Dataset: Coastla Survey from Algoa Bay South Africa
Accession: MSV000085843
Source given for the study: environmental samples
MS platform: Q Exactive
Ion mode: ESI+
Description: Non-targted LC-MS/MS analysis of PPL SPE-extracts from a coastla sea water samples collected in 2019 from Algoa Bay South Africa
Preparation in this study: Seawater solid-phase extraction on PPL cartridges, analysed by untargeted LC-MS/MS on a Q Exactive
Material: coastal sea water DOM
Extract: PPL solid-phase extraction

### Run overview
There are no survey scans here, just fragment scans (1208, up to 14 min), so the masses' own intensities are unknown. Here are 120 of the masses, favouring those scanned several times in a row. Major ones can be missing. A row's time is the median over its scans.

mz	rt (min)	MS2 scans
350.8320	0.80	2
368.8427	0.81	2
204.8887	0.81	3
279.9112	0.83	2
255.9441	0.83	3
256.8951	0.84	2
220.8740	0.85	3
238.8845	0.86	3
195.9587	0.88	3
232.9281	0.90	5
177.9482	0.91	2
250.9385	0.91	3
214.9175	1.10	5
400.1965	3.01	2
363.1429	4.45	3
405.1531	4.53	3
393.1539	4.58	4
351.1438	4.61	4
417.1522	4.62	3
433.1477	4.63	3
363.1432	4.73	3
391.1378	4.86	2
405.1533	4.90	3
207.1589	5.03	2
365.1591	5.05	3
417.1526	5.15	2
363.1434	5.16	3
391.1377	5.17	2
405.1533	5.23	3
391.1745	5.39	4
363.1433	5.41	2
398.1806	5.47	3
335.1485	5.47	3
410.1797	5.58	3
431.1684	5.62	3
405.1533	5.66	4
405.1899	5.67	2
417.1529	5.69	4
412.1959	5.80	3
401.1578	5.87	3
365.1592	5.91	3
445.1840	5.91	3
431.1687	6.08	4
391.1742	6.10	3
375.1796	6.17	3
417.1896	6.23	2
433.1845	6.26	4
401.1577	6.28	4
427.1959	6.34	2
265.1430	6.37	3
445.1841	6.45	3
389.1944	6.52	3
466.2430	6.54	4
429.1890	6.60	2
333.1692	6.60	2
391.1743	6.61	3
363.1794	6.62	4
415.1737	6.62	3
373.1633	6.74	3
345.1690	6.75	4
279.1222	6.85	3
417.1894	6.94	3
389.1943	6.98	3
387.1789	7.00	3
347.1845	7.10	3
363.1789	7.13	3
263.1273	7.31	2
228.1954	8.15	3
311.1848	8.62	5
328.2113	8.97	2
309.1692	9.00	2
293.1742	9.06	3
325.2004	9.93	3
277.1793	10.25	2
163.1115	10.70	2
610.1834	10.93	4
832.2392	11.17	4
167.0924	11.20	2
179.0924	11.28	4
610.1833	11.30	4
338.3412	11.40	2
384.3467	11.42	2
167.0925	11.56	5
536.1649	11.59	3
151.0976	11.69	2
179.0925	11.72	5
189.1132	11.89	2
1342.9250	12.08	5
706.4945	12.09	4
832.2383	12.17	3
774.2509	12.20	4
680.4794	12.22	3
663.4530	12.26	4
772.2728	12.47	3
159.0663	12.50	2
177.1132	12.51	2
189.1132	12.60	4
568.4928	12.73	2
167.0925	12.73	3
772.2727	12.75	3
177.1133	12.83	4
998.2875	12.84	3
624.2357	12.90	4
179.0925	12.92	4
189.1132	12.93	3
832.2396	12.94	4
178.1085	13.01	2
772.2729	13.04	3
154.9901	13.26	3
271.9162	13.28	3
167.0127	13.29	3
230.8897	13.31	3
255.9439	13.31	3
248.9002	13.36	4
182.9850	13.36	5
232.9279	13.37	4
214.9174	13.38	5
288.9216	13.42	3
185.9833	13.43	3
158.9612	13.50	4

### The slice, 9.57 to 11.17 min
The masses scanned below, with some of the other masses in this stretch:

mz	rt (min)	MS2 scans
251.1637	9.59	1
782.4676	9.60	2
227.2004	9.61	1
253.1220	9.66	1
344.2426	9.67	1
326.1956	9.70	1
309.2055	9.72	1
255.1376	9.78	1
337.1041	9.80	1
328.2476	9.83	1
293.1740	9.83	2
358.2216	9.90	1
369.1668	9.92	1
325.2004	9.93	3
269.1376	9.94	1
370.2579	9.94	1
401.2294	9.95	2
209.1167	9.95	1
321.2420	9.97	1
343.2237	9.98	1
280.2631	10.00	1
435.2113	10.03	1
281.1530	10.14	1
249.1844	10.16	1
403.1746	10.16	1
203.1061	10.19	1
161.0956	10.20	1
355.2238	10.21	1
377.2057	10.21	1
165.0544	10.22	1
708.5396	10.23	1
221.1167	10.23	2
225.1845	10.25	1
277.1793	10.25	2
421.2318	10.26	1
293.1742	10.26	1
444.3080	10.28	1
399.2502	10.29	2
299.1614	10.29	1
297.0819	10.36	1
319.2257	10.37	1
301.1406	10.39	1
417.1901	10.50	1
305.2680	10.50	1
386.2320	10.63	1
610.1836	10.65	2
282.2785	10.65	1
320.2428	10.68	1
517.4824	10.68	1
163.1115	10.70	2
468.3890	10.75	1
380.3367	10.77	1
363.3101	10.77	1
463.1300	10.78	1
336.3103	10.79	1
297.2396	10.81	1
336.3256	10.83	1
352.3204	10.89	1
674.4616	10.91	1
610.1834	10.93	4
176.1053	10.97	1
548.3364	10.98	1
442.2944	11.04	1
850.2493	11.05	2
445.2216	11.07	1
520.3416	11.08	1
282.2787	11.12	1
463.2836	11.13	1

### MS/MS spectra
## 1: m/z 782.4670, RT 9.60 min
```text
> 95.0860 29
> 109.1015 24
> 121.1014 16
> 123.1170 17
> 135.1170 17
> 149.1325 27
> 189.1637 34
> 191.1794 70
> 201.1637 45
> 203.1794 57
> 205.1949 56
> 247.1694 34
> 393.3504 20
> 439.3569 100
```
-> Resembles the [M+NH4]+ spectrum of Zingibroside R1 (CC1(C)CCC2(C(=O)O)CCC3(C)C(=CCC4C5(C)CCC(OC6OC(C(=O)O)C(O)C(O)C6OC6OC(CO)C(O)C(O)C6O)C(C)(C)C5CCC43C)C2C1, m/z 812.4791); the precursor differs by -CH2O. Formula C41H64O13, [M+NH4]+. Treat the relationship as a lead only.
Assigned peaks: 95.0860 C7H11+; 109.1015 C8H13+; 121.1014 C9H13+; 123.1170 C9H15+; 135.1170 C10H15+; 149.1325 C11H17+; 189.1637 C14H21+; 191.1794 C14H23+; 201.1637 C15H21+; 203.1794 C15H23+; 205.1949 C15H25+; 247.1694 C16H23O2+; 439.3569 C30H47O2+

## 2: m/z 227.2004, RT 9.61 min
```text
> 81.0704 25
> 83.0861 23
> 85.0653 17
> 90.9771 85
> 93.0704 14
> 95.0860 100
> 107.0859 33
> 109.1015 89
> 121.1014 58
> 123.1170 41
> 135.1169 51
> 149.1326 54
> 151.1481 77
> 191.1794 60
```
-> Likely formula C14H26O2 ([M+H]+, ion C14H27O2+). Estimated probability 0.94.
Assigned peaks: 81.0704 C6H9+; 83.0861 C6H11+; 85.0653 C5H9O+; 93.0704 C7H9+; 95.0860 C7H11+; 107.0859 C8H11+; 109.1015 C8H13+; 121.1014 C9H13+; 123.1170 C9H15+; 149.1326 C11H17+; 151.1481 C11H19+; 191.1794 C14H23+

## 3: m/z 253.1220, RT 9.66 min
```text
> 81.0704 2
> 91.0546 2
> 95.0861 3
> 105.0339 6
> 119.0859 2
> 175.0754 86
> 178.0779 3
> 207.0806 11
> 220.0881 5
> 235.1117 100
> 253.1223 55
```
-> Likely formula C17H16O2 ([M+H]+, ion C17H17O2+). Estimated probability 0.99.
Assigned peaks: 105.0339 C7H5O+; 175.0754 C11H11O2+; 207.0806 C15H11O+; 235.1117 C17H15O+; 253.1223 precursor

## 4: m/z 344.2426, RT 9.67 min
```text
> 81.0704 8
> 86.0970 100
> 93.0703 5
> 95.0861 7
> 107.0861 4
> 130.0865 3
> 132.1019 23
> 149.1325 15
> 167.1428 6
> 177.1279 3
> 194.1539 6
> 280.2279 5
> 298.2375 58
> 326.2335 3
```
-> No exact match. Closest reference: 3-hydroxydecanoyl leucine, CCCCCCCC(O)CC(=O)NC(CC(C)C)C(=O)O ([M+H]+ 302.2326), shifted by +42.0106 (+C2H2O). So [M+H]+ of C18H33NO5. Treat the relationship as a lead only.
Assigned peaks: 81.0704 C6H9+; 86.0970 C5H12N+; 93.0703 C7H9+; 95.0861 C7H11+; 107.0861 C8H11+; 130.0865 C6H12NO2+; 132.1019 C6H14NO2+; 177.1279 C12H17O+; 280.2279 C17H30NO2+; 298.2375 C17H32NO3+; 326.2335 C18H32NO4+

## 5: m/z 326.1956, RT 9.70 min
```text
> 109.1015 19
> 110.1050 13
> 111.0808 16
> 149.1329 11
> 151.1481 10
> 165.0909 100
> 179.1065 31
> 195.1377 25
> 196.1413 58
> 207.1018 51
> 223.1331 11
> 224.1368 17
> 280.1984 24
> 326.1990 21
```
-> Ion formula C17H28NO5+; adduct and structure open. Estimated probability 0.92.
Assigned peaks: 109.1015 C8H13+; 111.0808 C7H11O+; 149.1329 C11H17+; 151.1481 C11H19+; 165.0909 C10H13O2+; 179.1065 C11H15O2+; 195.1377 C12H19O2+; 207.1018 C12H15O3+; 223.1331 C13H19O3+; 326.1990 precursor

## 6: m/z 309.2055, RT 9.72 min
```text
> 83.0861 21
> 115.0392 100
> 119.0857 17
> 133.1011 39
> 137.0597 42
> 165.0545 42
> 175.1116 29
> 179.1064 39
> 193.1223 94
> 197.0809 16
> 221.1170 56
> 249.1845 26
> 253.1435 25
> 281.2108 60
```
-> Ion formula C18H29O4+; adduct and structure open. Estimated probability 1.00.
Assigned peaks: 83.0861 C6H11+; 115.0392 C5H7O3+; 119.0857 C9H11+; 133.1011 C10H13+; 137.0597 C8H9O2+; 165.0545 C9H9O3+; 175.1116 C12H15O+; 179.1064 C11H15O2+; 193.1223 C12H17O2+; 197.0809 C10H13O4+; 221.1170 C13H17O3+; 249.1845 C16H25O2+; 253.1435 C14H21O4+; 281.2108 C17H29O3+

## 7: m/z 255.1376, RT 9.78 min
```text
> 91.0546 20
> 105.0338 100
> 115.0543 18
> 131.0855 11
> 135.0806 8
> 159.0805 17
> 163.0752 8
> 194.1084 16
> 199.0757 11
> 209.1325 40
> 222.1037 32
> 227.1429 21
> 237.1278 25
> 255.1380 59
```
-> Ion formula C17H19O2+; adduct and structure open. Estimated probability 1.00.
Assigned peaks: 91.0546 C7H7+; 105.0338 C7H5O+; 115.0543 C9H7+; 131.0855 C10H11+; 135.0806 C9H11O+; 159.0805 C11H11O+; 163.0752 C10H11O2+; 199.0757 C13H11O2+; 209.1325 C16H17+; 222.1037 C16H14O+•; 227.1429 C16H19O+; 237.1278 C17H17O+; 255.1380 precursor

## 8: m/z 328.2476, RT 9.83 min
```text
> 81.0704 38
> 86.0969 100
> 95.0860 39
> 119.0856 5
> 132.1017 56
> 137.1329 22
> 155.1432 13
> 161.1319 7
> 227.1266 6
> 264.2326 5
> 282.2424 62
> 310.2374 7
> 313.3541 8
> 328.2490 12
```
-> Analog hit: 3-hydroxydecanoyl leucine | CCCCCCCC(O)CC(=O)NC(CC(C)C)C(=O)O | [M+H]+ | delta +26.0157 | +C2H2. That gives C18H33NO4 ([M+H]+). The formula is firmer than the structure.
Assigned peaks: 81.0704 C6H9+; 86.0969 C5H12N+; 95.0860 C7H11+; 119.0856 C9H11+; 132.1017 C6H14NO2+; 137.1329 C10H17+; 161.1319 C12H17+; 264.2326 C17H30NO+; 282.2424 C17H32NO2+; 310.2374 C18H32NO3+; 328.2490 precursor

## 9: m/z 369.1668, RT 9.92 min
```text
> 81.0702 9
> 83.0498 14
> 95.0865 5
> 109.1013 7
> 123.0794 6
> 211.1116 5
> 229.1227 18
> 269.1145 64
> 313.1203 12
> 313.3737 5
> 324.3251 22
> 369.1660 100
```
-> Low-mass fragments fit 109.1013 C8H13+, 95.0865 C7H11+, 83.0498 C5H7O+, 81.0702 C6H9+. Formula: undetermined. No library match.

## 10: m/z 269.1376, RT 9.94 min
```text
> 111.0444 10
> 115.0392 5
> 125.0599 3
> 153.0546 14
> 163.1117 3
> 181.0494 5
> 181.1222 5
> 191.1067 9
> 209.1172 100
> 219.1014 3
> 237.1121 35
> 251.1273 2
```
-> Ion formula C14H21O5+; adduct and structure open. Estimated probability 1.00.
Assigned peaks: 111.0444 C6H7O2+; 115.0392 C5H7O3+; 153.0546 C8H9O3+; 181.0494 C9H9O4+; 181.1222 C11H17O2+; 191.1067 C12H15O2+; 209.1172 C12H17O3+; 237.1121 C13H17O4+

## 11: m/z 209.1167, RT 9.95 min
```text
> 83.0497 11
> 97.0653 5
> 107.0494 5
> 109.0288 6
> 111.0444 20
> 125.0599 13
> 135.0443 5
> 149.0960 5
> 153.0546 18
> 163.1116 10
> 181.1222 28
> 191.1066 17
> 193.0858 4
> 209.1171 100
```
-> Ion formula C12H17O3+; adduct and structure open. Estimated probability 1.00.
Assigned peaks: 83.0497 C5H7O+; 97.0653 C6H9O+; 107.0494 C7H7O+; 109.0288 C6H5O2+; 111.0444 C6H7O2+; 125.0599 C7H9O2+; 135.0443 C8H7O2+; 149.0960 C10H13O+; 153.0546 C8H9O3+; 163.1116 C11H15O+; 181.1222 C11H17O2+; 191.1066 C12H15O2+; 193.0858 C11H13O3+; 209.1171 precursor

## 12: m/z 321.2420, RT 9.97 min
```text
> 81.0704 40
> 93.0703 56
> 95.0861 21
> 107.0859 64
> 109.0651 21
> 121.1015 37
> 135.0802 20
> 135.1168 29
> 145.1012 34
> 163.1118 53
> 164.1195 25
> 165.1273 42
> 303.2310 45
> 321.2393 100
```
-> Formula C20H32O3, ion [M+H]+. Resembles 6-Oxocativic acid (C1=C(C)C(CCC(C)CC(=O)O)C2(C)CCCC(C)(C)C2C1=O) but not peak for peak; possibly an isomer. The spectrum does not separate it from CC1=C(CCC(C)CC(=O)O)C2(C)CCCC(C)(C)C2C(=O)C1. Compound class: Prenol lipids.
Assigned peaks: 81.0704 C6H9+; 93.0703 C7H9+; 95.0861 C7H11+; 107.0859 C8H11+; 109.0651 C7H9O+; 121.1015 C9H13+; 135.0802 C9H11O+; 135.1168 C10H15+; 145.1012 C11H13+; 163.1118 C11H15O+; 165.1273 C11H17O+

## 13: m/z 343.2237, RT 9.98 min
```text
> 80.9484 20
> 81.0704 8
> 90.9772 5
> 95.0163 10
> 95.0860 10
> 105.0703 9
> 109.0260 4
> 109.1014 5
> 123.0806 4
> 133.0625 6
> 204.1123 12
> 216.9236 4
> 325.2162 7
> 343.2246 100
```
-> Appears at about the same time as scan 12, and together they fit one molecule, C20H32O3, as [M+H]+ there and [M+Na]+ here. The ion is then C20H32NaO3+.
Assigned peaks: 81.0704 C6H9+; 95.0860 C7H11+; 105.0703 C8H9+; 109.0260 C4H6NaO2+; 109.1014 C8H13+; 123.0806 C8H11O+; 133.0625 C7H10NaO+; 325.2162 C20H30NaO2+; 343.2246 precursor

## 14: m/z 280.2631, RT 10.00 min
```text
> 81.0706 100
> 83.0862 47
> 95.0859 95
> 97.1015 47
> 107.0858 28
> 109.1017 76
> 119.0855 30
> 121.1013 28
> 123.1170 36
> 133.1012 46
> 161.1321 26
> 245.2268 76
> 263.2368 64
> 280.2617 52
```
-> Ion formula C18H34NO+; adduct and structure open. Estimated probability 0.99.
Assigned peaks: 81.0706 C6H9+; 83.0862 C6H11+; 95.0859 C7H11+; 97.1015 C7H13+; 107.0858 C8H11+; 109.1017 C8H13+; 119.0855 C9H11+; 121.1013 C9H13+; 123.1170 C9H15+; 133.1012 C10H13+; 245.2268 C18H29+; 263.2368 C18H31O+; 280.2617 precursor

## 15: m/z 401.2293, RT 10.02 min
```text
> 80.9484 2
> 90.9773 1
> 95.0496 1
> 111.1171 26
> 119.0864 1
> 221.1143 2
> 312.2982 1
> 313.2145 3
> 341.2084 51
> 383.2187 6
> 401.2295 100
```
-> Likely formula C22H34O5 ([M+Na]+, ion C22H34NaO5+). Estimated probability 0.95. Class: Prenol lipids.
Assigned peaks: 111.1171 C8H15+; 313.2145 C19H30NaO2+; 341.2084 C20H30NaO3+; 383.2187 C22H32NaO4+; 401.2295 precursor

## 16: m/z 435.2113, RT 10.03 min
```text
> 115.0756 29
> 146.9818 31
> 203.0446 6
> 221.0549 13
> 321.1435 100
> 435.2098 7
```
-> Likely formula C18H37O8P ([M+Na]+, ion C18H37NaO8P+). Estimated probability 0.98. Class: Organic phosphoric acids and derivatives.
Candidates for C18H37O8P [M+Na]+, with the chance of each: bis(2-butoxyethyl) 2-(4-oxobutoxy)ethyl phosphate, CCCCOCCOP(=O)(OCCOCCCC)OCCOCCCC=O 0.11; CCCCOCCOP(=O)(OCCOCCCC)OCCOC(=O)CCC (in silico) 0.08; CCCCOCCOP(=O)(OCCOCCCC)OCCOC(=O)C(C)C (in silico) 0.03; none of these 0.78
Assigned peaks: 115.0756 C6H11O2+; 146.9818 C2H5NaO4P+; 203.0446 C6H13NaO4P+; 221.0549 C6H15NaO5P+; 321.1435 C12H27NaO6P+; 435.2098 precursor

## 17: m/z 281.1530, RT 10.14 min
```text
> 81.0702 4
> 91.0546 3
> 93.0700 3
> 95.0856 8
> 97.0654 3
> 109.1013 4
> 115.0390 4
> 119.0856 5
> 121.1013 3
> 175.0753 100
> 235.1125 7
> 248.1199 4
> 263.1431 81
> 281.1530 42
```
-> Likely formula C19H20O2 ([M+H]+, ion C19H21O2+). Estimated probability 0.82.
Assigned peaks: 95.0856 C7H11+; 119.0856 C9H11+; 175.0753 C11H11O2+; 235.1125 C17H15O+; 263.1431 C19H19O+; 281.1530 precursor

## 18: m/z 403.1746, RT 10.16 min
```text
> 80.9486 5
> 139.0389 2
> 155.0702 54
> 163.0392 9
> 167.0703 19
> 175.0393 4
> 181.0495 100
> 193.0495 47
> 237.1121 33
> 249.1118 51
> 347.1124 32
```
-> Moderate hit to Arzanol, C(Cc1c(O)c(Cc2c(O)c(C)c(CC)oc2=O)c(O)c(C(C)=O)c1O)=C(C)C; C22H26O7 as [M+H]+. The formula is firmer than the structure. Belongs to Organic oxygen compounds / Organooxygen compounds.
Assigned peaks: 155.0702 C8H11O3+; 167.0703 C9H11O3+; 181.0495 C9H9O4+; 193.0495 C10H9O4+; 237.1121 C13H17O4+; 249.1118 C14H17O4+; 347.1124 C18H19O7+

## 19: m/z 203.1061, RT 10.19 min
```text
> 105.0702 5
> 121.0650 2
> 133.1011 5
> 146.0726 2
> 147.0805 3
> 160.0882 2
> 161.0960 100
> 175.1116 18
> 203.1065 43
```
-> Ion formula C13H15O2+; adduct and structure open. Estimated probability 1.00.
Assigned peaks: 105.0702 C8H9+; 133.1011 C10H13+; 161.0960 C11H13O+; 175.1116 C12H15O+; 203.1065 precursor

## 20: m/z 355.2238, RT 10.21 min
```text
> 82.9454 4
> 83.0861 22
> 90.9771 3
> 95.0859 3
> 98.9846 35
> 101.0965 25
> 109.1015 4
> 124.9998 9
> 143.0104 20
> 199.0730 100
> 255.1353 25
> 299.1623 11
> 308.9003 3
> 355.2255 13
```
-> Likely formula C16H35O6P ([M+H]+, ion C16H36O6P+). Estimated probability 0.99. Class: Organic phosphoric acids and derivatives.
Candidates for C16H35O6P [M+H]+, with the chance of each: CCCCOCCOP(=O)(OCCCC)OCCOCCCC (in silico) 0.22; none of these 0.78
Assigned peaks: 83.0861 C6H11+; 98.9846 H4O4P+; 101.0965 C6H13O+; 124.9998 C2H6O4P+; 143.0104 C2H8O5P+; 199.0730 C6H16O5P+; 255.1353 C10H24O5P+; 299.1623 C12H28O6P+; 355.2255 precursor

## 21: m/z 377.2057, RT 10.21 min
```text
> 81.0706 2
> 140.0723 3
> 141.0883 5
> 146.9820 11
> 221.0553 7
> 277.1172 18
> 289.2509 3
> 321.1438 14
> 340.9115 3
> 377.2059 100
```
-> Elutes with scan 20, and together they fit one molecule, C16H35O6P, as [M+H]+ there and [M+Na]+ here. That would make the ion C16H35NaO6P+.
Candidates for C16H35O6P [M+Na]+, with the chance of each: CCCCOCCOP(=O)(OCCCC)OCCOCCCC (in silico) 0.22; none of these 0.78
Assigned peaks: 81.0706 C6H9+; 141.0883 C6H14NaO2+; 146.9820 C2H5NaO4P+; 221.0553 C6H15NaO5P+; 277.1172 C10H23NaO5P+; 321.1438 C12H27NaO6P+; 377.2059 precursor

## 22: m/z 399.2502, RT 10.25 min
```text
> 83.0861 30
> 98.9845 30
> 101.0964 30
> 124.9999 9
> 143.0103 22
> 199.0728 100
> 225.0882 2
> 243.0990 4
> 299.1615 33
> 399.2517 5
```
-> [M+H]+ of Tri(butoxyethyl)phosphate (C18H39O7P); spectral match. CCCCOCCOP(=O)(OCCOCCCC)OCCOCCCC. (Organic phosphoric acids and derivatives).
Assigned peaks: 83.0861 C6H11+; 98.9845 H4O4P+; 101.0964 C6H13O+ (*CCOCCCC); 124.9999 C2H6O4P+; 143.0103 C2H8O5P+; 199.0728 C6H16O5P+; 225.0882 C8H18O5P+; 243.0990 C8H20O6P+; 299.1615 C12H28O6P+ (*OP(=O)(OCCOCCCC)OCCOCCCC); 399.2517 precursor

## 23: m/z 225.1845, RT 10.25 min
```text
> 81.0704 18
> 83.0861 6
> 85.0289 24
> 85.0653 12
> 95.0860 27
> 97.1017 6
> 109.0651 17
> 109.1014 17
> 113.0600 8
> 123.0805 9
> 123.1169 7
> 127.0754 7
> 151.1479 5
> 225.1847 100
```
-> Ion formula C14H25O2+; adduct and structure open. Estimated probability 0.99.
Assigned peaks: 81.0704 C6H9+; 83.0861 C6H11+; 85.0289 C4H5O2+; 85.0653 C5H9O+; 95.0860 C7H11+; 97.1017 C7H13+; 109.0651 C7H9O+; 109.1014 C8H13+; 113.0600 C6H9O2+; 123.0805 C8H11O+; 123.1169 C9H15+; 127.0754 C7H11O2+; 151.1479 C11H19+; 225.1847 precursor

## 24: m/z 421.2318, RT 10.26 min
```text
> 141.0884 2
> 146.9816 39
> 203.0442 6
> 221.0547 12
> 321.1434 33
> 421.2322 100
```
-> Elutes with scan 22, and the two masses fit one molecule, C18H39O7P, as [M+H]+ there and [M+Na]+ here. The ion is then C18H39NaO7P+.
Candidates for C18H39O7P [M+Na]+, with the chance of each: Tri(butoxyethyl)phosphate, CCCCOCCOP(=O)(OCCOCCCC)OCCOCCCC 0.17; none of these 0.83
Assigned peaks: 141.0884 C6H14NaO2+; 146.9816 C2H5NaO4P+; 203.0442 C6H13NaO4P+; 221.0547 C6H15NaO5P+; 321.1434 C12H27NaO6P+; 421.2322 precursor

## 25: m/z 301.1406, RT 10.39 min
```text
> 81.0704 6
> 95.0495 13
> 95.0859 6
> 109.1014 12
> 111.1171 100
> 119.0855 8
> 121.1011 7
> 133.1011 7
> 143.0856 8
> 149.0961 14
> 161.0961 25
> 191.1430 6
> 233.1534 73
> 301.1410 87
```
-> Ion formula C16H22NaO4+; adduct and structure open. This ion alone may not settle the call. Estimated probability 0.98.
Assigned peaks: 81.0704 C6H9+; 95.0495 C6H7O+; 95.0859 C7H11+; 109.1014 C8H13+; 111.1171 C8H15+; 119.0855 C9H11+; 121.1011 C9H13+; 133.1011 C10H13+; 143.0856 C11H11+; 149.0961 C10H13O+; 161.0961 C11H13O+; 191.1430 C13H19O+; 233.1534 C15H21O2+; 301.1410 precursor

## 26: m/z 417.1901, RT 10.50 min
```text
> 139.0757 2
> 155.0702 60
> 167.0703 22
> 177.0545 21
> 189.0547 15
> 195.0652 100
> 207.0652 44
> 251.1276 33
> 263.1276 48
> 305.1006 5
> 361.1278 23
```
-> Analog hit: Arzanol | CCc1oc(=O)c(Cc2c(O)c(CC=C(C)C)c(O)c(C(C)=O)c2O)c(O)c1C | [M+H]+ | delta +14.0157 | +CH2. Formula C23H28O7, [M+H]+. The link is tentative.
Assigned peaks: 155.0702 C8H11O3+; 167.0703 C9H11O3+; 195.0652 C10H11O4+; 207.0652 C11H11O4+; 251.1276 C14H19O4+; 263.1276 C15H19O4+; 361.1278 C19H21O7+

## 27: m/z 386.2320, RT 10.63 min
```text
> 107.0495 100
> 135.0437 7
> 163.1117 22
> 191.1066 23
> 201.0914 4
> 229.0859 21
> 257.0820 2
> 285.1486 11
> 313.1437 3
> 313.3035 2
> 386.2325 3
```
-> Likely formula C23H28O4 ([M+NH4]+, ion C23H32NO4+). Estimated probability 0.91. Class: Benzene and substituted derivatives.
Candidates for C23H28O4 [M+NH4]+, with the chance of each: CC(C)(C)c1cc(C=O)cc(Cc2cc(C=O)cc(C(C)(C)C)c2O)c1O 0.12; CC(C)(C)c1cc(Cc2ccc(OC=O)c(C(C)(C)C)c2)ccc1OC=O (in silico) 0.03; none of these 0.85
Assigned peaks: 107.0495 C7H7O+; 135.0437 C8H7O2+; 163.1117 C11H15O+; 191.1066 C12H15O2+; 229.0859 C14H13O3+; 285.1486 C18H21O3+; 386.2325 precursor

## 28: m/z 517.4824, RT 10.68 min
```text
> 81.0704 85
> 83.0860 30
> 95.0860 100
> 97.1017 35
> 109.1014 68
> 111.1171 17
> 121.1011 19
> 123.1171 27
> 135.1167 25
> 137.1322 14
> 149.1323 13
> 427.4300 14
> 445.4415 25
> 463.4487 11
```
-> Likely formula C31H64O5 ([M+H]+, ion C31H65O5+). Estimated probability 0.96. Class: Fatty Acyls.
Assigned peaks: 81.0704 C6H9+; 83.0860 C6H11+; 95.0860 C7H11+; 97.1017 C7H13+; 109.1014 C8H13+; 111.1171 C8H15+; 121.1011 C9H13+; 123.1171 C9H15+; 135.1167 C10H15+; 137.1322 C10H17+; 149.1323 C11H17+; 427.4300 C31H55+; 445.4415 C31H57O+

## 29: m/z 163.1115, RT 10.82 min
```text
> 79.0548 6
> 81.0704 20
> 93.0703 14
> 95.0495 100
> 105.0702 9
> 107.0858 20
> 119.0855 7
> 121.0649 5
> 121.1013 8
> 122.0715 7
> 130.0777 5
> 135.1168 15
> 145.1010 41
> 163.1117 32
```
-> Ion formula C11H15O+; adduct and structure open. Estimated probability 1.00.
Assigned peaks: 79.0548 C6H7+; 81.0704 C6H9+; 93.0703 C7H9+; 95.0495 C6H7O+; 105.0702 C8H9+; 107.0858 C8H11+; 119.0855 C9H11+; 121.0649 C8H9O+; 121.1013 C9H13+; 135.1168 C10H15+; 145.1010 C11H13+; 163.1117 precursor

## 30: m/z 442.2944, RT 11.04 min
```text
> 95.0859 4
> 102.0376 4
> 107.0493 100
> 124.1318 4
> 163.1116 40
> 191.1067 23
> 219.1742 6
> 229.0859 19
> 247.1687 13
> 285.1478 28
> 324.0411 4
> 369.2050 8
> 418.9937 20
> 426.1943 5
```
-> Likely formula C27H36O4 ([M+NH4]+, ion C27H40NO4+). Estimated probability 0.93. Class: Benzene and substituted derivatives.
Assigned peaks: 95.0859 C7H11+; 107.0493 C7H7O+; 163.1116 C11H15O+; 191.1067 C12H15O2+; 219.1742 C15H23O+; 229.0859 C14H13O3+

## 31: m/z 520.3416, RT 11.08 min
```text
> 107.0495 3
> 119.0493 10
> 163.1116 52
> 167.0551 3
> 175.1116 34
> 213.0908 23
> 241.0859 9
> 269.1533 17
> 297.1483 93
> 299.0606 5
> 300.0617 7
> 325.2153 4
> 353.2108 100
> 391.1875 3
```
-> Likely formula C33H42O4 ([M+NH4]+, ion C33H46NO4+). Estimated probability 0.95.
Assigned peaks: 119.0493 C8H7O+; 163.1116 C11H15O+; 175.1116 C12H15O+; 213.0908 C14H13O2+; 241.0859 C15H13O3+; 269.1533 C18H21O2+; 297.1483 C19H21O3+; 353.2108 C23H29O3+

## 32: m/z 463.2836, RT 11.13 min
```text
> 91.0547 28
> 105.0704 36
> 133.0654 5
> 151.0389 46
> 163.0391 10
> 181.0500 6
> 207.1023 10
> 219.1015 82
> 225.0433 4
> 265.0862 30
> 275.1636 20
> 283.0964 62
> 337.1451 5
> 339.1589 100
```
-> Likely formula C30H38O4 ([M+H]+, ion C30H39O4+). Estimated probability 0.94.
Candidates for C30H38O4 [M+H]+, with the chance of each: Helilupolone, CC(C)=CCC1=C(O)C(CC=C(C)C)(CC=C(C)C)C(=O)C(C(=O)CCc2ccccc2)=C1O 0.17; none of these 0.83
Assigned peaks: 91.0547 C7H7+; 105.0704 C8H9+; 133.0654 C9H9O+; 151.0389 C8H7O3+; 163.0391 C9H7O3+; 181.0500 C9H9O4+; 207.1023 C12H15O3+; 219.1015 C13H15O3+; 265.0862 C17H13O3+; 275.1636 C17H23O3+; 283.0964 C17H15O4+; 337.1451 C21H21O4+; 339.1589 C21H23O4+

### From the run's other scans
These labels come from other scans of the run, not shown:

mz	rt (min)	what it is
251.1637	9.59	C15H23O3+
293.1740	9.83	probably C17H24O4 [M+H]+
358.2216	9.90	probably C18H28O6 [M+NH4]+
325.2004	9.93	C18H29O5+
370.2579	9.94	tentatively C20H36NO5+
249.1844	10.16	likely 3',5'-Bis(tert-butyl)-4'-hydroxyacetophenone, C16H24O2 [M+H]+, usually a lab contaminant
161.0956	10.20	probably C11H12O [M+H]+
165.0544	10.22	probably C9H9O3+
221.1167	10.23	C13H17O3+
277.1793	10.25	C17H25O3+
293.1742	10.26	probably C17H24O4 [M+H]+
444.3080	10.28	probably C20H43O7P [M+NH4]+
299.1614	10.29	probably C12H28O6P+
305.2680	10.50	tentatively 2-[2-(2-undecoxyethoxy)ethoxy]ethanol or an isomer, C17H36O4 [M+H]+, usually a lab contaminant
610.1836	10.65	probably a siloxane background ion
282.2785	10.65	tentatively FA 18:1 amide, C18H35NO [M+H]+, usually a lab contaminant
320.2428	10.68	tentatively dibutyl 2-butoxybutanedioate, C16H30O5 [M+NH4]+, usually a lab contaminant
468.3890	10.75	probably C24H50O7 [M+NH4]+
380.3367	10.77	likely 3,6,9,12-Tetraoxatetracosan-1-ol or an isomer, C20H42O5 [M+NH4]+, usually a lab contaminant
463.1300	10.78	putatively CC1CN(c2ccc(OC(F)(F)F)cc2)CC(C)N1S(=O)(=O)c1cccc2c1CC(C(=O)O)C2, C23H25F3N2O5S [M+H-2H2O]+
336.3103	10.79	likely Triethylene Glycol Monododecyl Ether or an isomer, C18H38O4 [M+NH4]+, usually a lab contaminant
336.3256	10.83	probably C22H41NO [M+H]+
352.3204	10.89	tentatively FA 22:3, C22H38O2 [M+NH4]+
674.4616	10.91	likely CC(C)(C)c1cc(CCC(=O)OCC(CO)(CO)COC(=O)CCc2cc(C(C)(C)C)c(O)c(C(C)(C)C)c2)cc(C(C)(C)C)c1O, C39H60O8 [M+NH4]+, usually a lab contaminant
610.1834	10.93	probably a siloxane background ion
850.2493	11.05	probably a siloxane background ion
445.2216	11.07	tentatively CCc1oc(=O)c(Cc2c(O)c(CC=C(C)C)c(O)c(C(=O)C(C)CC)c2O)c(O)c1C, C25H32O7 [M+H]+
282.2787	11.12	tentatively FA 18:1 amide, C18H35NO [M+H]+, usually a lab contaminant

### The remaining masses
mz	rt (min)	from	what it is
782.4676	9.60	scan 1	probably C41H64O13 [M+NH4]+
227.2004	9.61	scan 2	probably C14H26O2 [M+H]+
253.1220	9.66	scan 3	probably C17H16O2 [M+H]+
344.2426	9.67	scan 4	probably C18H33NO5 [M+H]+
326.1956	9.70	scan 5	C17H28NO5+
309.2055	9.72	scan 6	C18H29O4+
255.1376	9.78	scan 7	C17H19O2+
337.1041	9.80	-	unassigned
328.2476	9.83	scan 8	probably C18H33NO4 [M+H]+
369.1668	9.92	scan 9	unassigned
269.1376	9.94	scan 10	C14H21O5+
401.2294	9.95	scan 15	probably C22H34O5 [M+Na]+
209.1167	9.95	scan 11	C12H17O3+
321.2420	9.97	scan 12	tentatively 6-Oxocativic acid or an isomer, C20H32O3 [M+H]+
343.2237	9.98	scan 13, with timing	probably [M+Na]+ of the molecule that gives 321.2420 (tentatively 6-Oxocativic acid or an isomer)
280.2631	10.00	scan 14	C18H34NO+
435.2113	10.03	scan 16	probably C18H37O8P [M+Na]+
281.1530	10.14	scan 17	probably C19H20O2 [M+H]+
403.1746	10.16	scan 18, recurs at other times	tentatively Arzanol or an isomer, C22H26O7 [M+H]+ (perhaps background, or a peak's tail)
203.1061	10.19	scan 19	C13H15O2+
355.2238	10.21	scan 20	probably C16H35O6P [M+H]+
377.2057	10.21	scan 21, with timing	probably [M+Na]+ of the molecule that gives 355.2238 (C16H35O6P)
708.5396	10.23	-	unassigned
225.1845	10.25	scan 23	C14H25O2+
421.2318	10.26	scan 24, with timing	probably [M+Na]+ of the molecule that gives 399.2502 (putatively Tri(butoxyethyl)phosphate), usually a lab contaminant
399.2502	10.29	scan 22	putatively Tri(butoxyethyl)phosphate, C18H39O7P [M+H]+, usually a lab contaminant
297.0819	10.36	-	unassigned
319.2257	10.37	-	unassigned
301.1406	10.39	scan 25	probably C16H22NaO4+
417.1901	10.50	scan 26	probably C23H28O7 [M+H]+
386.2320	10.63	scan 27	probably C23H28O4 [M+NH4]+
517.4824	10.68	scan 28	probably C31H64O5 [M+H]+
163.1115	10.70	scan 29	C11H15O+
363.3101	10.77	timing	probably [M+H]+ of the molecule that gives 380.3367 (likely 3,6,9,12-Tetraoxatetracosan-1-ol or an isomer), usually a lab contaminant
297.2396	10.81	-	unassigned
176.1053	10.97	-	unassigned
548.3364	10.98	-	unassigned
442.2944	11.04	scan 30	probably C27H36O4 [M+NH4]+
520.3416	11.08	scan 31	probably C33H42O4 [M+NH4]+
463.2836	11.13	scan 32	probably C30H38O4 [M+H]+

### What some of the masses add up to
- At 9.97 min, 2 masses probably come from one molecule, tentatively 6-Oxocativic acid or an isomer (C20H32O3): 321.2420 [M+H]+ and 343.2237 [M+Na]+.
- At 10.21 min, 2 masses probably come from one molecule, C16H35O6P: 355.2238 [M+H]+ and 377.2057 [M+Na]+.
- At 10.29 min, 2 masses probably come from one molecule, putatively Tri(butoxyethyl)phosphate (C18H39O7P), usually a lab contaminant: 399.2502 [M+H]+ and 421.2318 [M+Na]+.
- At 10.77 min, 2 masses probably come from one molecule, likely 3,6,9,12-Tetraoxatetracosan-1-ol or an isomer (C20H42O5), usually a lab contaminant: 380.3367 [M+NH4]+ and 363.3101 [M+H]+.